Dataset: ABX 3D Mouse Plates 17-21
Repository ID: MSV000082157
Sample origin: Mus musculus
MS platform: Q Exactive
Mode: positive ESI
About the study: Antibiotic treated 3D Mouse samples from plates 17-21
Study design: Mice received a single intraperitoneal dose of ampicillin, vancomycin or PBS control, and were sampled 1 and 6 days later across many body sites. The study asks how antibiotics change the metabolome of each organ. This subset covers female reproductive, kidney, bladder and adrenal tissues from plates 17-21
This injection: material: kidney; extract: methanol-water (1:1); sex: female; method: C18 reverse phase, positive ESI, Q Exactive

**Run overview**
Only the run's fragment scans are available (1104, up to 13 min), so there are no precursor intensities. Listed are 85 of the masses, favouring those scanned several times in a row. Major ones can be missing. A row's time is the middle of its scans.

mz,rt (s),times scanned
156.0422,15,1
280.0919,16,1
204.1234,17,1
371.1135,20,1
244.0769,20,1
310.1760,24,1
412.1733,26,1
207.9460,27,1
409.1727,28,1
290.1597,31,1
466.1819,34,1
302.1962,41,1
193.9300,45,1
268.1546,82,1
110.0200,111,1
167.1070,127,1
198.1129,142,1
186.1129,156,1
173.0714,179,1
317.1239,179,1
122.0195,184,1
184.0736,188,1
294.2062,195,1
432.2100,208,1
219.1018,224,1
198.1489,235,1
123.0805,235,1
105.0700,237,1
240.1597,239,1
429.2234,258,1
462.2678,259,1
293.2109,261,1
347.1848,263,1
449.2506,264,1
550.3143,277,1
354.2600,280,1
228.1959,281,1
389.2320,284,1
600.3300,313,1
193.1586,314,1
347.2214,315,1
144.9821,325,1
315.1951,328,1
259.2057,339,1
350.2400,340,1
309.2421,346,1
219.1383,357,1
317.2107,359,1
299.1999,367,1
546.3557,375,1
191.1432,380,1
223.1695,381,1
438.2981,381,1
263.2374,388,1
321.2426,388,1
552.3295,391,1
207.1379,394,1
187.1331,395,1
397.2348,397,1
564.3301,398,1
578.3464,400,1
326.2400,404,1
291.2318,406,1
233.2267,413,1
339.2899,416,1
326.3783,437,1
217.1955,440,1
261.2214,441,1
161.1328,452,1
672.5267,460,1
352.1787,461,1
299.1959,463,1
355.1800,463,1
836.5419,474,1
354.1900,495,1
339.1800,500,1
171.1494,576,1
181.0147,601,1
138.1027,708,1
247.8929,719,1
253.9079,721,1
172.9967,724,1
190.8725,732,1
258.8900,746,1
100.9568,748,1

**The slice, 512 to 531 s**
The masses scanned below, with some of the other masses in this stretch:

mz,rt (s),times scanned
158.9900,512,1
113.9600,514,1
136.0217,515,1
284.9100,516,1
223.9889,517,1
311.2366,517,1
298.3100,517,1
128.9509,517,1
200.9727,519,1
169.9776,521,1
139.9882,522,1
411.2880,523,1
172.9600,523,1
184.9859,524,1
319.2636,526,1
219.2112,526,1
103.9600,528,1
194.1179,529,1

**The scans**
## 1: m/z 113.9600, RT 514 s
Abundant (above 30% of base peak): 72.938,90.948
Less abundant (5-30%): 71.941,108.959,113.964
Reads as inorganic or metal-containing ion.

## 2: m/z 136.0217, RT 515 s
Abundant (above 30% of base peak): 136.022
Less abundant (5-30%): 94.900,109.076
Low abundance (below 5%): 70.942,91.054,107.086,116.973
Reads as inorganic or metal-containing ion. This scan alone may not settle the call.

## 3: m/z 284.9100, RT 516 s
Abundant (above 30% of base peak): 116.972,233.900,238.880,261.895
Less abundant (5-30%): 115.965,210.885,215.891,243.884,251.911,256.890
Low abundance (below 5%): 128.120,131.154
Reads as inorganic or metal-containing ion.

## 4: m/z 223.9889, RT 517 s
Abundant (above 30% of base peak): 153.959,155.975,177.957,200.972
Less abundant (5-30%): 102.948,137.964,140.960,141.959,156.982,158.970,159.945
Reads as inorganic or metal-containing ion.

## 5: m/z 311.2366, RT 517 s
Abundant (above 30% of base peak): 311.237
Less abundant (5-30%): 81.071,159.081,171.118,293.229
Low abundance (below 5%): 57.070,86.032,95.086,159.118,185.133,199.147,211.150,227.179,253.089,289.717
Best ion formula, uncertain: C22H31O+.
Chance of each structure: CC12CCC(O)CC1CCC1C2CCC23CC=CC(=O)C2CCC13 as [M+H-H2O]+ (0.28); CC12CCC(O)CC1CCC1C2CCC23C=CC(=O)CC2CCC13 as [M+H-H2O]+ (0.08); CCCC=C1CCC2C3CCC4=CC(=O)CCC4=C3CCC12C as [M+H]+ (0.07); none of these (0.57)
Fragment ions: 311.237 = C22H31O+ (precursor); 185.133 = C14H17+; 171.118 = C13H15+; 159.118 = C12H15+; 159.081 = C11H11O+; 95.086 = C7H11+; 81.071 = C6H9+; 57.070 = C4H9+

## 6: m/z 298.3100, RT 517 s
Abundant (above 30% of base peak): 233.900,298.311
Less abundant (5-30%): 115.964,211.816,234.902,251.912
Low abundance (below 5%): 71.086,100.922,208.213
Reads as inorganic or metal-containing ion.

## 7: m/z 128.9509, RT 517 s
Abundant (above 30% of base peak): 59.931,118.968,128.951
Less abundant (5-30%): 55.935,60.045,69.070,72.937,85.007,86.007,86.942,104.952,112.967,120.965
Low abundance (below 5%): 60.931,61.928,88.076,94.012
Reads as inorganic or metal-containing ion.

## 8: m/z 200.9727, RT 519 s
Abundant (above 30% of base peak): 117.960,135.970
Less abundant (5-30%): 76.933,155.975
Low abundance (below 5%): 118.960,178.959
Reads as inorganic or metal-containing ion.

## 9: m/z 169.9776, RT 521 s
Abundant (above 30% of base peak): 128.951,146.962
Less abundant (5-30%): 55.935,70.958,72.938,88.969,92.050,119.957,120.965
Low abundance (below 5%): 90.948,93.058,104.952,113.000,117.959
Reads as inorganic or metal-containing ion.

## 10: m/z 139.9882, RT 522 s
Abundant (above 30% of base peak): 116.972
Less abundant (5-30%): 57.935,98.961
Reads as inorganic or metal-containing ion.

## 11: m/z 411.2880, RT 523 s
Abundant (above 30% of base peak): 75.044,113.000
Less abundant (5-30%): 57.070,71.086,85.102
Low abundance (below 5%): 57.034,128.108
[M+H]+ of C20H43O6P; a weak lead is mlpa(O-16:0), CCCCCCCCCCCCCCCCOCC(O)COP(=O)(O)OC or something close to it. Class: Glycerophospholipids.
Chance of each structure for C20H43O6P [M+H]+: mlpa(O-16:0), CCCCCCCCCCCCCCCCOCC(O)COP(=O)(O)OC (0.48); none of these (0.52)
Fragment ions: 113.000 = CH6O4P+; 85.102 = C6H13+; 75.044 = C3H7O2+; 71.086 = C5H11+; 57.070 = C4H9+; 57.034 = C3H5O+

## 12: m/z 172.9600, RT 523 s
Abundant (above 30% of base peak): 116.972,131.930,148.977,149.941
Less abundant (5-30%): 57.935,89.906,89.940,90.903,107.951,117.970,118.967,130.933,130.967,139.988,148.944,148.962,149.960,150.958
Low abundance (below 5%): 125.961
Reads as inorganic or metal-containing ion.

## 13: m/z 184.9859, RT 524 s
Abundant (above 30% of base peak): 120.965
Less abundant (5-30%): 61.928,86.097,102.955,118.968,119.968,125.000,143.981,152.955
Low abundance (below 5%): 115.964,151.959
Reads as inorganic or metal-containing ion.

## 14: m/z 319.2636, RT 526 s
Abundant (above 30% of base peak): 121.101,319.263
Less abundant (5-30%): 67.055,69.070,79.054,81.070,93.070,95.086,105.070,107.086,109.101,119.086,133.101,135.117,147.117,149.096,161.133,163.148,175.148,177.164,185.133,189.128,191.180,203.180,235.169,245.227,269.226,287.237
Tentatively the lipid FA 20:3;O methyl ester (C21H36O3, [M+H-H2O]+).
Fragment ions: 319.263 = C21H35O2+ (precursor); 287.237 = C20H31O+ (loss of CH4O); 269.226 = C20H29+; 245.227 = C18H29+ (loss of C3H6O2); 235.169 = C15H23O2+ (loss of C6H12); 203.180 = C15H23+; 191.180 = C14H23+; 189.128 = C13H17O+; 177.164 = C13H21+; 175.148 = C13H19+; 163.148 = C12H19+; 161.133 = C12H17+; 149.096 = C10H13O+; 147.117 = C11H15+; 135.117 = C10H15+; 133.101 = C10H13+; 121.101 = C9H13+; 119.086 = C9H11+; 109.101 = C8H13+; 107.086 = C8H11+; 105.070 = C8H9+; 95.086 = C7H11+; 93.070 = C7H9+; 81.070 = C6H9+; 79.054 = C6H7+; 69.070 = C5H9+; 67.055 = C5H7+

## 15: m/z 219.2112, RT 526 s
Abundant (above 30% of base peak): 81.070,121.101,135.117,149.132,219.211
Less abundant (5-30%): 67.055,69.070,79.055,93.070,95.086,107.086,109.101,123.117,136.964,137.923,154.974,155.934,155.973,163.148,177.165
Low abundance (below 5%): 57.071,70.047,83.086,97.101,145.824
Composition C16H27+; not identified further.
Fragment ions: 219.211 = C16H27+ (precursor); 177.165 = C13H21+ (loss of C3H6); 163.148 = C12H19+ (loss of C4H8); 149.132 = C11H17+ (loss of C5H10); 135.117 = C10H15+ (loss of C6H12); 123.117 = C9H15+ (loss of C7H12); 121.101 = C9H13+ (loss of C7H14); 109.101 = C8H13+; 107.086 = C8H11+; 97.101 = C7H13+; 95.086 = C7H11+; 93.070 = C7H9+; 83.086 = C6H11+; 81.070 = C6H9+; 79.055 = C6H7+; 69.070 = C5H9+; 67.055 = C5H7+; 57.071 = C4H9+

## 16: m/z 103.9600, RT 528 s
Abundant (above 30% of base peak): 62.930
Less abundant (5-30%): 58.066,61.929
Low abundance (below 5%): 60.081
Reads as inorganic or metal-containing ion. This scan alone may not settle the call.

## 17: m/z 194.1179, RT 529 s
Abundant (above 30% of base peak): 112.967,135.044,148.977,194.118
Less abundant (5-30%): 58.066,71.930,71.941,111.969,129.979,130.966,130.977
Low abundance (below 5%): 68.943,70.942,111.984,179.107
Best ion formula, uncertain: C11H16NO2+.

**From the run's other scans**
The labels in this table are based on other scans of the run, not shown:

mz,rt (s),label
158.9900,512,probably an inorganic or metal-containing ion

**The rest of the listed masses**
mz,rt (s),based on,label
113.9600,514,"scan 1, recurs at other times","probably an inorganic or metal-containing ion (perhaps background, or a peak's tail)"
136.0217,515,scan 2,probably an inorganic or metal-containing ion
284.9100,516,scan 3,probably an inorganic or metal-containing ion
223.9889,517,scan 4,probably an inorganic or metal-containing ion
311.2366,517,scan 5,tentatively C22H31O+
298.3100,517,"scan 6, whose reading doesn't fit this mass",unlabelled
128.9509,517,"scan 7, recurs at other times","probably an inorganic or metal-containing ion (perhaps background, or a peak's tail)"
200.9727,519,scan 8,probably an inorganic or metal-containing ion
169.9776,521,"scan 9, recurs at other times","probably an inorganic or metal-containing ion (perhaps background, or a peak's tail)"
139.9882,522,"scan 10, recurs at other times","probably an inorganic or metal-containing ion (perhaps background, or a peak's tail)"
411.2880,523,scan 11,"tentatively mlpa(O-16:0) or an isomer, C20H43O6P [M+H]+"
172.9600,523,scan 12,probably an inorganic or metal-containing ion
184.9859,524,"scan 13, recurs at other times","probably an inorganic or metal-containing ion (perhaps background, or a peak's tail)"
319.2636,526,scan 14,"tentatively FA 20:3;O methyl ester, C21H36O3 [M+H-H2O]+"
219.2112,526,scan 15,C16H27+
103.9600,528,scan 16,probably an inorganic or metal-containing ion
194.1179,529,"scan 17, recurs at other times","tentatively C11H16NO2+ (perhaps background, or a peak's tail)"